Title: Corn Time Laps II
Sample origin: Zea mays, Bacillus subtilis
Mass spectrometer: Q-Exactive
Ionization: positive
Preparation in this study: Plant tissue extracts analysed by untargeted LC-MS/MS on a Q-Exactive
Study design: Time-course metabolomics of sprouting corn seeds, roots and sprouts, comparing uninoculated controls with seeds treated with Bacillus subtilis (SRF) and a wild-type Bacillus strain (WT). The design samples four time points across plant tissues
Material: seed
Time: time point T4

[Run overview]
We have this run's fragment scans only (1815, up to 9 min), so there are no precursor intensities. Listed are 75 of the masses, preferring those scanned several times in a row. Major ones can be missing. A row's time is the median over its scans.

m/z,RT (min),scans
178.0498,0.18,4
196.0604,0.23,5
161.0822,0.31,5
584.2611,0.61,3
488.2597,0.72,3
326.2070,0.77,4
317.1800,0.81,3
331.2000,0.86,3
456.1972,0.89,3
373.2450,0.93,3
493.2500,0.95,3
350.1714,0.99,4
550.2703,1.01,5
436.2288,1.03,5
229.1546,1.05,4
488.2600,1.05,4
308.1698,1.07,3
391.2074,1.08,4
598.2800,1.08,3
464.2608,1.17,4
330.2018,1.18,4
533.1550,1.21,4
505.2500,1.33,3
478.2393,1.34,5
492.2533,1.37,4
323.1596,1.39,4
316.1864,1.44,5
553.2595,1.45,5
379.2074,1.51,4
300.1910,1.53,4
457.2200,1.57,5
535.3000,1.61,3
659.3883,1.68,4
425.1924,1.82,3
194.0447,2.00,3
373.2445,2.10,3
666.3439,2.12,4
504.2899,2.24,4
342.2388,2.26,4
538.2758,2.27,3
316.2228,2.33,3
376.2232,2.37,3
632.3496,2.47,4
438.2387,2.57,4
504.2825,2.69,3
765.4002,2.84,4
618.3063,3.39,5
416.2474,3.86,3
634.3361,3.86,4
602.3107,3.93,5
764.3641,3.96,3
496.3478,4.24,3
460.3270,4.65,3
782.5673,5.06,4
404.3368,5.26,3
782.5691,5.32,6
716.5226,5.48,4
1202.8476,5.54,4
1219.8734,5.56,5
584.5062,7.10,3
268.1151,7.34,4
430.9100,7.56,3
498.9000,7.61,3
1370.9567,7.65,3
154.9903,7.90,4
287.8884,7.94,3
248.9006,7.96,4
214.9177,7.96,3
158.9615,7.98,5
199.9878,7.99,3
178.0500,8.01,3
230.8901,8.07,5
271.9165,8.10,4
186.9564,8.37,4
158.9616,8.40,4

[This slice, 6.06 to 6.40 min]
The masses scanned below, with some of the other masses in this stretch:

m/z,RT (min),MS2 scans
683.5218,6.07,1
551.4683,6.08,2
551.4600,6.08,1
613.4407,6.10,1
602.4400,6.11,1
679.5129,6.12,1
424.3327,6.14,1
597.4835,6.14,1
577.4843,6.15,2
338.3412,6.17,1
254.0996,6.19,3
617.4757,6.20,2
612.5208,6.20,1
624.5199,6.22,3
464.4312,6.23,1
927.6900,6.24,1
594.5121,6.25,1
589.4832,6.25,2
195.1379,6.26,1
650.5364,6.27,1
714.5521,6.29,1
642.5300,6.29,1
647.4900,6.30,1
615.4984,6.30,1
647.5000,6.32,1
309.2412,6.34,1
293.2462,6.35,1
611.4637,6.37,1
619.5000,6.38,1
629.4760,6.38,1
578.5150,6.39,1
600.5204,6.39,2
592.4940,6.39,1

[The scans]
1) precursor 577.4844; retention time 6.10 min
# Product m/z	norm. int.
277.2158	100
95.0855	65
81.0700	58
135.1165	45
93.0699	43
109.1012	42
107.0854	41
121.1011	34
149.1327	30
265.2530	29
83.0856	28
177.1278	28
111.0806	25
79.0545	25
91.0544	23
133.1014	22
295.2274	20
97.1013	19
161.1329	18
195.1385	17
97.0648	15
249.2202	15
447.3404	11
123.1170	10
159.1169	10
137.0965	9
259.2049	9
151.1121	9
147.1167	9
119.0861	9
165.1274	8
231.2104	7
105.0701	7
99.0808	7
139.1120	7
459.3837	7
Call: Tentative composition C36H65O5+. A better scan would help confirm this.
Fragment ions:
  79.0545 = C6H7+
  81.0700 = C6H9+
  83.0856 = C6H11+
  91.0544 = C7H7+
  93.0699 = C7H9+
  95.0855 = C7H11+
  97.0648 = C6H9O+
  97.1013 = C7H13+
  99.0808 = C6H11O+
  105.0701 = C8H9+
  107.0854 = C8H11+
  109.1012 = C8H13+
  111.0806 = C7H11O+
  119.0861 = C9H11+
  121.1011 = C9H13+
  123.1170 = C9H15+
  133.1014 = C10H13+
  135.1165 = C10H15+
  137.0965 = C9H13O+
  139.1120 = C9H15O+
  147.1167 = C11H15+
  149.1327 = C11H17+
  151.1121 = C10H15O+
  159.1169 = C12H15+
  161.1329 = C12H17+
  165.1274 = C11H17O+
  177.1278 = C12H17O+
  195.1385 = C12H19O2+
  231.2104 = C17H27+
  249.2202 = C17H29O+
  259.2049 = C18H27O+
  265.2530 = C18H33O+
  277.2158 = C18H29O2+
  295.2274 = C18H31O3+
  459.3837 = C30H51O3+

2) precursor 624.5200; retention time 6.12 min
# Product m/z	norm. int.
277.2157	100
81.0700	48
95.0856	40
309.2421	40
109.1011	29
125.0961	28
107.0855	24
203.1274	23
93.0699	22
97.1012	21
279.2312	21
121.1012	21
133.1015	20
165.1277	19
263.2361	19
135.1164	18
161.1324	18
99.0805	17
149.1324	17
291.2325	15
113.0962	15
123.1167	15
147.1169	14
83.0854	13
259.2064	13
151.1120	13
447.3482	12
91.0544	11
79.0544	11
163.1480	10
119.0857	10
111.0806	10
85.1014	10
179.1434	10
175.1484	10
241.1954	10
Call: C37H70NO6+; most likely C37H66O6 as [M+NH4]+. No structure assigned.
Fragment ions:
  79.0544 = C6H7+
  81.0700 = C6H9+
  83.0854 = C6H11+
  85.1014 = C6H13+
  91.0544 = C7H7+
  93.0699 = C7H9+
  95.0856 = C7H11+
  97.1012 = C7H13+
  99.0805 = C6H11O+
  107.0855 = C8H11+
  109.1011 = C8H13+
  111.0806 = C7H11O+
  113.0962 = C7H13O+
  119.0857 = C9H11+
  121.1012 = C9H13+
  123.1167 = C9H15+
  125.0961 = C8H13O+
  133.1015 = C10H13+
  135.1164 = C10H15+
  147.1169 = C11H15+
  149.1324 = C11H17+
  151.1120 = C10H15O+
  161.1324 = C12H17+
  163.1480 = C12H19+
  165.1277 = C11H17O+
  175.1484 = C13H19+
  179.1434 = C12H19O+
  203.1274 = C10H19O4+
  241.1954 = C18H25+
  259.2064 = C18H27O+
  263.2361 = C18H31O+
  277.2157 = C18H29O2+
  279.2312 = C18H31O2+
  291.2325 = C19H31O2+
  309.2421 = C19H33O3+

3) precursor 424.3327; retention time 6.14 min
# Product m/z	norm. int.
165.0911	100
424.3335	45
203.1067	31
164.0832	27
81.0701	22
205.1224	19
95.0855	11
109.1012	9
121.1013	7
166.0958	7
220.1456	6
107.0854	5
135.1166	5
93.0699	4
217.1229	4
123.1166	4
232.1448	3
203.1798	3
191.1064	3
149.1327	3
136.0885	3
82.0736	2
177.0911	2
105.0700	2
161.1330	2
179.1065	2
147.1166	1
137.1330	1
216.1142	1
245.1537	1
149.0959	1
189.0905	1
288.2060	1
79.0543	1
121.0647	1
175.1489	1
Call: Level 4: C29H44O2+.
Fragment ions:
  81.0701 = C6H9+
  93.0699 = C7H9+
  95.0855 = C7H11+
  107.0854 = C8H11+
  109.1012 = C8H13+
  121.1013 = C9H13+
  135.1166 = C10H15+
  164.0832 = C10H12O2+•
  165.0911 = C10H13O2+
  203.1067 = C13H15O2+
  205.1224 = C13H17O2+
  424.3335 = precursor

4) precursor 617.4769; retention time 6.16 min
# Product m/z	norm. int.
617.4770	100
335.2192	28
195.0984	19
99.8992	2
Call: Tentative composition C36H66NaO6+. A better scan would help confirm this.
Fragment ions:
  195.0984 = C9H16NaO3+
  335.2192 = C18H32NaO4+
  617.4770 = precursor
Possible structures for C36H66O6 [M+Na]+ (probability):
  CCCCCCCCC=CCCCCCCCC(=O)OC1CC(=O)OC(CCCCC(C)CC(C)(O)CCC(C)O)C1 (in silico), p=0.06
  other, p=0.94

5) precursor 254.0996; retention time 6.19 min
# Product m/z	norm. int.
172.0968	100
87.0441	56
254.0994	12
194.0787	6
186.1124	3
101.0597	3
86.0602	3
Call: [M+Na]+ of C10H17NO5; best candidate, uncertain: 2-[acetyl(2-acetyloxyethyl)amino]ethyl acetate, CC(=O)OCCN(CCOC(C)=O)C(C)=O. Likely class: Carboxylic acids and derivatives.
Fragment ions:
  87.0441 = C4H7O2+
  172.0968 = C8H14NO3+ (C2H3NaO2 lost)
  194.0787 = C8H13NNaO3+ (C2H4O2 lost)
  254.0994 = precursor
Possible structures for C10H17NO5 [M+Na]+ (probability):
  2-[acetyl(2-acetyloxyethyl)amino]ethyl acetate, CC(=O)OCCN(CCOC(C)=O)C(C)=O, p=0.65
  other, p=0.35

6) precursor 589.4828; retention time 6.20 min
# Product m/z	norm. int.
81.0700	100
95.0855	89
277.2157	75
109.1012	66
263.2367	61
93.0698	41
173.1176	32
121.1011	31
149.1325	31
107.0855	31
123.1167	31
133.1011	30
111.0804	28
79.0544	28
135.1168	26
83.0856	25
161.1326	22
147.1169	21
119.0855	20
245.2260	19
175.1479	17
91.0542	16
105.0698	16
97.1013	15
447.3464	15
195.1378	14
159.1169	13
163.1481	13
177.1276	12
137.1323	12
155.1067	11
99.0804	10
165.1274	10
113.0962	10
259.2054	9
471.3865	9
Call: Elutes with scan 2, and together they fit one molecule, C37H66O6, as [M+NH4]+ there and [M+H-H2O]+ here. So this ion is probably C37H65O5+.
Fragment ions:
  79.0544 = C6H7+
  81.0700 = C6H9+
  83.0856 = C6H11+
  91.0542 = C7H7+
  93.0698 = C7H9+
  95.0855 = C7H11+
  97.1013 = C7H13+
  99.0804 = C6H11O+
  105.0698 = C8H9+
  107.0855 = C8H11+
  109.1012 = C8H13+
  111.0804 = C7H11O+
  113.0962 = C7H13O+
  119.0855 = C9H11+
  121.1011 = C9H13+
  123.1167 = C9H15+
  133.1011 = C10H13+
  135.1168 = C10H15+
  137.1323 = C10H17+
  147.1169 = C11H15+
  149.1325 = C11H17+
  155.1067 = C9H15O2+
  159.1169 = C12H15+
  161.1326 = C12H17+
  163.1481 = C12H19+
  165.1274 = C11H17O+
  173.1176 = C9H17O3+
  175.1479 = C13H19+
  177.1276 = C12H17O+
  195.1378 = C12H19O2+
  245.2260 = C18H29+
  259.2054 = C18H27O+
  263.2367 = C18H31O+
  277.2157 = C18H29O2+
  447.3464 = C28H47O4+

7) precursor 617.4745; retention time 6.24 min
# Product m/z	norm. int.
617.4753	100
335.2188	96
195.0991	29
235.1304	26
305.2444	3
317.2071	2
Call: Ion formula C36H66NaO6+; adduct and structure open.
Fragment ions:
  195.0991 = C9H16NaO3+
  235.1304 = C12H20NaO3+
  335.2188 = C18H32NaO4+
  617.4753 = precursor

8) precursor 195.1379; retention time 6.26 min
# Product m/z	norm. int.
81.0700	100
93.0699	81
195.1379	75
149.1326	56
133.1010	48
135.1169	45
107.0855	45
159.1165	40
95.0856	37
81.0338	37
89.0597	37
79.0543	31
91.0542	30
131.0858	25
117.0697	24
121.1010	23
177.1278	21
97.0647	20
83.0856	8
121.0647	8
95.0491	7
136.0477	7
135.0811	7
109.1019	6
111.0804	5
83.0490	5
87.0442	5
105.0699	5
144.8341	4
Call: Ion formula C12H19O2+; adduct and structure open.
Fragment ions:
  79.0543 = C6H7+
  81.0338 = C5H5O+
  81.0700 = C6H9+
  83.0490 = C5H7O+
  83.0856 = C6H11+
  87.0442 = C4H7O2+
  91.0542 = C7H7+
  93.0699 = C7H9+
  95.0491 = C6H7O+
  95.0856 = C7H11+
  97.0647 = C6H9O+ (C6H10O lost)
  105.0699 = C8H9+ (C4H10O2 lost)
  107.0855 = C8H11+ (C4H8O2 lost)
  109.1019 = C8H13+ (C4H6O2 lost)
  111.0804 = C7H11O+ (C5H8O lost)
  117.0697 = C9H9+
  121.0647 = C8H9O+ (C4H10O lost)
  121.1010 = C9H13+ (C3H6O2 lost)
  131.0858 = C10H11+
  133.1010 = C10H13+ (C2H6O2 lost)
  135.0811 = C9H11O+ (C3H8O lost)
  135.1169 = C10H15+ (C2H4O2 lost)
  149.1326 = C11H17+ (CH2O2 lost)
  159.1165 = C12H15+ (2 H2O lost)
  177.1278 = C12H17O+ (H2O lost)
  195.1379 = precursor

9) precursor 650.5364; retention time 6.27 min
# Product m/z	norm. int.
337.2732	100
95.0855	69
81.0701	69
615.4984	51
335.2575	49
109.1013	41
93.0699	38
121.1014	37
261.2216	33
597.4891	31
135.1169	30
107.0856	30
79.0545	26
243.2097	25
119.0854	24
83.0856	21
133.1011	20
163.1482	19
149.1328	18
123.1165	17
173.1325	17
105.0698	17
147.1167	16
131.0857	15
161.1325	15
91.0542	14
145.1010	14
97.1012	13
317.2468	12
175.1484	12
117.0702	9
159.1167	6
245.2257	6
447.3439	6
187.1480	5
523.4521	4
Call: Tentative composition C39H72NO6+.
Fragment ions:
  79.0545 = C6H7+
  81.0701 = C6H9+
  83.0856 = C6H11+
  91.0542 = C7H7+
  93.0699 = C7H9+
  95.0855 = C7H11+
  97.1012 = C7H13+
  105.0698 = C8H9+
  107.0856 = C8H11+
  109.1013 = C8H13+
  117.0702 = C9H9+
  119.0854 = C9H11+
  121.1014 = C9H13+
  123.1165 = C9H15+
  131.0857 = C10H11+
  133.1011 = C10H13+
  135.1169 = C10H15+
  145.1010 = C11H13+
  147.1167 = C11H15+
  149.1328 = C11H17+
  159.1167 = C12H15+
  161.1325 = C12H17+
  163.1482 = C12H19+
  173.1325 = C13H17+
  175.1484 = C13H19+
  187.1480 = C14H19+
  243.2097 = C18H27+
  245.2257 = C18H29+
  261.2216 = C18H29O+
  317.2468 = C21H33O2+
  335.2575 = C21H35O3+
  337.2732 = C21H37O3+
  523.4521 = C36H59O2+
  597.4891 = C39H65O4+ (2 H2O + NH3 lost)
  615.4984 = C39H67O5+ (H2O + NH3 lost)

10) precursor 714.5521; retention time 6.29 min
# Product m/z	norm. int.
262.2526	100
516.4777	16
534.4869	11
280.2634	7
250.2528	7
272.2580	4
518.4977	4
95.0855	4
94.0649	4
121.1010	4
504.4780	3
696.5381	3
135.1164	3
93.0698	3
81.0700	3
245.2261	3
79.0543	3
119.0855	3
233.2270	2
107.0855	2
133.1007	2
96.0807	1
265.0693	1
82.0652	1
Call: A weak lead: HexCer 34:2;O3, C40H75NO9, [M+H]+.
Fragment ions:
  250.2528 = C17H32N+
  262.2526 = C18H32N+
  272.2580 = C16H34NO2+
  280.2634 = C18H34NO+
  516.4777 = C34H62NO2+
  534.4869 = C34H64NO3+

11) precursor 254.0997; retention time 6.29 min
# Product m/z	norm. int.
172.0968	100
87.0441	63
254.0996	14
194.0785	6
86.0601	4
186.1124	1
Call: [M+Na]+ of C10H17NO5; best candidate, uncertain: 2-[acetyl(2-acetyloxyethyl)amino]ethyl acetate, CC(=O)OCCN(CCOC(C)=O)C(C)=O. Likely class: Carboxylic acids and derivatives.
Fragment ions:
  87.0441 = C4H7O2+
  172.0968 = C8H14NO3+ (C2H3NaO2 lost)
  194.0785 = C8H13NNaO3+ (C2H4O2 lost)
  254.0996 = precursor
Possible structures for C10H17NO5 [M+Na]+ (probability):
  2-[acetyl(2-acetyloxyethyl)amino]ethyl acetate, CC(=O)OCCN(CCOC(C)=O)C(C)=O, p=0.65
  other, p=0.35

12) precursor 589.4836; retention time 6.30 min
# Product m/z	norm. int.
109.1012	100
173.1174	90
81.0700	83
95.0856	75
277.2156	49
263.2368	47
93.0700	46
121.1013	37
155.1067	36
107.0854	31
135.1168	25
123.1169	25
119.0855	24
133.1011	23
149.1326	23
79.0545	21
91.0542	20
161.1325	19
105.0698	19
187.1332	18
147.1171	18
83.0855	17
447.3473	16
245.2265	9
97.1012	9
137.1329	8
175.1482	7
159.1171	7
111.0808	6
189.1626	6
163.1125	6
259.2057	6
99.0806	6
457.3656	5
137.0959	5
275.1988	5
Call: Comes out with scan 2, and together they fit one molecule, C37H66O6, as [M+NH4]+ there and [M+H-H2O]+ here. Without that clue: Candidate ion formulas, none certain: C37H65O5+ 0.63. Under C37H65O5+: assigned product ions: 457.3656 C30H49O3+, 447.3473 C28H47O4+, 277.2156 C18H29O2+, 263.2368 C18H31O+, 259.2057 C18H27O+, 245.2265 C18H29+, 187.1332 C10H19O3+, 175.1482 C13H19+, 173.1174 C9H17O3+, 163.1125 C11H15O+, 161.1325 C12H17+, 159.1171 C12H15+, 155.1067 C9H15O2+, 149.1326 C11H17+, 147.1171 C11H15+, 137.1329 C10H17+, 137.0959 C9H13O+, 135.1168 C10H15+, 133.1011 C10H13+, 123.1169 C9H15+, 121.1013 C9H13+, 119.0855 C9H11+, 111.0808 C7H11O+, 109.1012 C8H13+, 107.0854 C8H11+, 105.0698 C8H9+, 99.0806 C6H11O+, 97.1012 C7H13+, 95.0856 C7H11+, 93.0700 C7H9+, 91.0542 C7H7+, 83.0855 C6H11+, 81.0700 C6H9+, 79.0545 C6H7+.

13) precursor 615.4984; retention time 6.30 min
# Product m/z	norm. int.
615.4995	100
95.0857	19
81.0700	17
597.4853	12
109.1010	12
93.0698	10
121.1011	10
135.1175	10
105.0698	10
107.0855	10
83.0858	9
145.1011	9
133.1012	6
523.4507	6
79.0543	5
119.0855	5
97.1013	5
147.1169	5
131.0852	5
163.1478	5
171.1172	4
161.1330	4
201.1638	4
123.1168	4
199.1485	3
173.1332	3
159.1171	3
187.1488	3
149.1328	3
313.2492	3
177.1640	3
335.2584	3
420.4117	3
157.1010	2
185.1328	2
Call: Tentative composition C39H67O5+.
Fragment ions:
  79.0543 = C6H7+
  81.0700 = C6H9+
  83.0858 = C6H11+
  93.0698 = C7H9+
  95.0857 = C7H11+
  97.1013 = C7H13+
  105.0698 = C8H9+
  107.0855 = C8H11+
  109.1010 = C8H13+
  119.0855 = C9H11+
  121.1011 = C9H13+
  123.1168 = C9H15+
  131.0852 = C10H11+
  133.1012 = C10H13+
  135.1175 = C10H15+
  145.1011 = C11H13+
  147.1169 = C11H15+
  149.1328 = C11H17+
  157.1010 = C12H13+
  159.1171 = C12H15+
  161.1330 = C12H17+
  163.1478 = C12H19+
  171.1172 = C13H15+
  173.1332 = C13H17+
  177.1640 = C13H21+
  185.1328 = C14H17+
  187.1488 = C14H19+
  199.1485 = C15H19+
  201.1638 = C15H21+
  335.2584 = C21H35O3+
  523.4507 = C36H59O2+ (C3H8O3 lost)
  597.4853 = C39H65O4+ (H2O lost)
  615.4995 = precursor

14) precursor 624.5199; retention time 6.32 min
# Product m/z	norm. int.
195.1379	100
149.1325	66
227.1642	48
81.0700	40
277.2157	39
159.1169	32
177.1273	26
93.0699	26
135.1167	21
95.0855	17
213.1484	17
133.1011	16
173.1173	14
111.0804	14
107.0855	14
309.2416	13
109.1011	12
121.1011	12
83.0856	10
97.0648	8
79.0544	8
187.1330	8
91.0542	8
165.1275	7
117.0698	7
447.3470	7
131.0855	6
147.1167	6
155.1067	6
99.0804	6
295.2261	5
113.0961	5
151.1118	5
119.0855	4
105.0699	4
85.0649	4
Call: C37H70NO6+; most likely C37H66O6 as [M+NH4]+. No structure assigned.
Fragment ions:
  79.0544 = C6H7+
  81.0700 = C6H9+
  83.0856 = C6H11+
  91.0542 = C7H7+
  93.0699 = C7H9+
  95.0855 = C7H11+
  97.0648 = C6H9O+
  99.0804 = C6H11O+
  105.0699 = C8H9+
  107.0855 = C8H11+
  109.1011 = C8H13+
  111.0804 = C7H11O+
  113.0961 = C7H13O+
  117.0698 = C9H9+
  119.0855 = C9H11+
  121.1011 = C9H13+
  131.0855 = C10H11+
  133.1011 = C10H13+
  135.1167 = C10H15+
  147.1167 = C11H15+
  149.1325 = C11H17+
  151.1118 = C10H15O+
  155.1067 = C9H15O2+
  159.1169 = C12H15+
  165.1275 = C11H17O+
  173.1173 = C9H17O3+
  177.1273 = C12H17O+
  187.1330 = C10H19O3+
  195.1379 = C12H19O2+
  213.1484 = C12H21O3+
  227.1642 = C13H23O3+
  277.2157 = C18H29O2+
  295.2261 = C18H31O3+
  309.2416 = C19H33O3+

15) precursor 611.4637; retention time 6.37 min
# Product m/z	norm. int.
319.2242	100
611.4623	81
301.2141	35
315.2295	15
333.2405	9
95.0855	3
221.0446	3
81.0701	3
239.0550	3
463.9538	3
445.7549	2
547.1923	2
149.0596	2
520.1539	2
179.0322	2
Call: C37H64NaO5+; most likely C37H64O5 as [M+Na]+. No structure assigned.
Fragment ions:
  301.2141 = C18H30NaO2+
  315.2295 = C19H32NaO2+
  319.2242 = C18H32NaO3+
  333.2405 = C19H34NaO3+
  611.4623 = precursor

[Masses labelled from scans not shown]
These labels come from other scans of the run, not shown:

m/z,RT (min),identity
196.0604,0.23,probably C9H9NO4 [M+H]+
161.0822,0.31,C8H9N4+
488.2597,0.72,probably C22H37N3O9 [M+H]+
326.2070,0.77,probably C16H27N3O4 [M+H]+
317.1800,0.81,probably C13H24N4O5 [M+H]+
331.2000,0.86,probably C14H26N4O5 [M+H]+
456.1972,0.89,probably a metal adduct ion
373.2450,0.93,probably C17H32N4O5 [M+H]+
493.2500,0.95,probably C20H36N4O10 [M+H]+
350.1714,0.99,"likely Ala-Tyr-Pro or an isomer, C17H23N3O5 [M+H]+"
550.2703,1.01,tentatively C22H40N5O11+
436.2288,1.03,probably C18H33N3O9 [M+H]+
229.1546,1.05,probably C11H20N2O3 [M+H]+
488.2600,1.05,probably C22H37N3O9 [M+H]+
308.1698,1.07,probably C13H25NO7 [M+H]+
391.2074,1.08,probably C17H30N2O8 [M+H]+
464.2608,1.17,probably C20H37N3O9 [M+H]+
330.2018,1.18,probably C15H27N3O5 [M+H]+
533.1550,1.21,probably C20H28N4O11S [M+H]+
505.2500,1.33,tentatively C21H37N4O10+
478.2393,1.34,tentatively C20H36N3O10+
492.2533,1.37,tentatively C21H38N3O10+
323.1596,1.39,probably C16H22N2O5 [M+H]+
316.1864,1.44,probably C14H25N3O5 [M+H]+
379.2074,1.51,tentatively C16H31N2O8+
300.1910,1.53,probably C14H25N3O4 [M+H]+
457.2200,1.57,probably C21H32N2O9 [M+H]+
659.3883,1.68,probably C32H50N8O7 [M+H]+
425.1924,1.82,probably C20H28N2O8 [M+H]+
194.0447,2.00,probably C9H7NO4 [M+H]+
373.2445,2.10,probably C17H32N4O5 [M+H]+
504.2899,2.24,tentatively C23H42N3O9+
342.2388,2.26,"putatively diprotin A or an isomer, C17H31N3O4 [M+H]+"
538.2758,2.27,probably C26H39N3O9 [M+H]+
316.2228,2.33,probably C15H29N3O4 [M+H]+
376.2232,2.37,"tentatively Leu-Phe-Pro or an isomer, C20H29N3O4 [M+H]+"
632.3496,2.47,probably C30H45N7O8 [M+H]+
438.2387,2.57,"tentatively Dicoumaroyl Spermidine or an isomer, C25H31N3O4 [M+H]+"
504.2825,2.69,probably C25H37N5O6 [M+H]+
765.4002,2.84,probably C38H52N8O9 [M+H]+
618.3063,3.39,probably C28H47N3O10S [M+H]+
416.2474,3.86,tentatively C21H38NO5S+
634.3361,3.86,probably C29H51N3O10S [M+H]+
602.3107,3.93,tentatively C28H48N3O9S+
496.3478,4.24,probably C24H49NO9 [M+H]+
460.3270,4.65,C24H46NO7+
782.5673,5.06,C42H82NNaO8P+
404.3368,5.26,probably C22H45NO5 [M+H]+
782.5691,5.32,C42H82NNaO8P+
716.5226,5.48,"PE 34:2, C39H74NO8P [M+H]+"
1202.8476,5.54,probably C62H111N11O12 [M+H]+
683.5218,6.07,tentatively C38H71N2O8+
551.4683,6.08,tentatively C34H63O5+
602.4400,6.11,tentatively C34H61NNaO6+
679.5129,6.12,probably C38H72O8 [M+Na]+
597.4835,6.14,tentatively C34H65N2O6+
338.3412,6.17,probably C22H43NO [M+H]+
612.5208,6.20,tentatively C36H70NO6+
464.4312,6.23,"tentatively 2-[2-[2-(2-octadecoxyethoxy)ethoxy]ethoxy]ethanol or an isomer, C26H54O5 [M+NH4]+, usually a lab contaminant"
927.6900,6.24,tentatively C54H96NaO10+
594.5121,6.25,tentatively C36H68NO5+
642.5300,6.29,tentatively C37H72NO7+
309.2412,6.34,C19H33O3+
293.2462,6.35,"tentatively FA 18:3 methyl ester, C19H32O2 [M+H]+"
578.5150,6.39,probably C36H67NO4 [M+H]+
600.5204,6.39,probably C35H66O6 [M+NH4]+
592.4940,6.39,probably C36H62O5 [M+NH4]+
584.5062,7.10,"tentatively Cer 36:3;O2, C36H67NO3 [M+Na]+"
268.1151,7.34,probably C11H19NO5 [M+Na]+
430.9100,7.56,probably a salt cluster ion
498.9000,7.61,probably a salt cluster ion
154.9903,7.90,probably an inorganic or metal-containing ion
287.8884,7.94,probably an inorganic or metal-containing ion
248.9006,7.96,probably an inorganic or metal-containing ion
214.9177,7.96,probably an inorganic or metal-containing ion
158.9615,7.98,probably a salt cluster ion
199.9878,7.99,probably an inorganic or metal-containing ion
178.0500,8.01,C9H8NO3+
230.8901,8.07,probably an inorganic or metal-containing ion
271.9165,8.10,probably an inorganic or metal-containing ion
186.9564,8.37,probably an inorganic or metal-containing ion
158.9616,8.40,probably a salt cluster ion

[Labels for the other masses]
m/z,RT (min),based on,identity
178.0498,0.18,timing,probably [M+H-H2O]+ of the molecule that gives 196.0604 (C9H9NO4)
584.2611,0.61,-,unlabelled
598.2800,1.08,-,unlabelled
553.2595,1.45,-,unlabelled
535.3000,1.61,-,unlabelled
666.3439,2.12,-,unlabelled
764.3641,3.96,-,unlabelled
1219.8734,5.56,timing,probably [M+NH4]+ of the molecule that gives 1202.8476 (C62H111N11O12)
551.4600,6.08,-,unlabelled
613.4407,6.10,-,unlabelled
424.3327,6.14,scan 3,C29H44O2+
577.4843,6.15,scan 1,tentatively C36H65O5+
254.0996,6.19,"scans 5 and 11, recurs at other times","tentatively 2-[acetyl(2-acetyloxyethyl)amino]ethyl acetate, C10H17NO5 [M+Na]+, usually a lab contaminant (perhaps background, or a peak's tail)"
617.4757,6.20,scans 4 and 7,tentatively C36H66NaO6+
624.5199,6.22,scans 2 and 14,probably C37H66O6 [M+NH4]+
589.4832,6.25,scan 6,C37H65O5+
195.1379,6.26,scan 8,C12H19O2+
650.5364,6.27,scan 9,tentatively C39H72NO6+
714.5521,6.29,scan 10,"tentatively HexCer 34:2;O3, C40H75NO9 [M+H]+"
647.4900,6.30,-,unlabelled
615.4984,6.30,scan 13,tentatively C39H67O5+
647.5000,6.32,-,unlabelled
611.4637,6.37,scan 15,probably C37H64O5 [M+Na]+
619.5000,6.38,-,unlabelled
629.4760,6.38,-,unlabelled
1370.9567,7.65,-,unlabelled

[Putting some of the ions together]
- At 0.23 min, 2 masses probably come from one molecule, C9H9NO4: 196.0604 [M+H]+ and 178.0498 [M+H-H2O]+.
- At 5.54 min, 2 masses probably come from one molecule, C62H111N11O12: 1202.8476 [M+H]+ and 1219.8734 [M+NH4]+.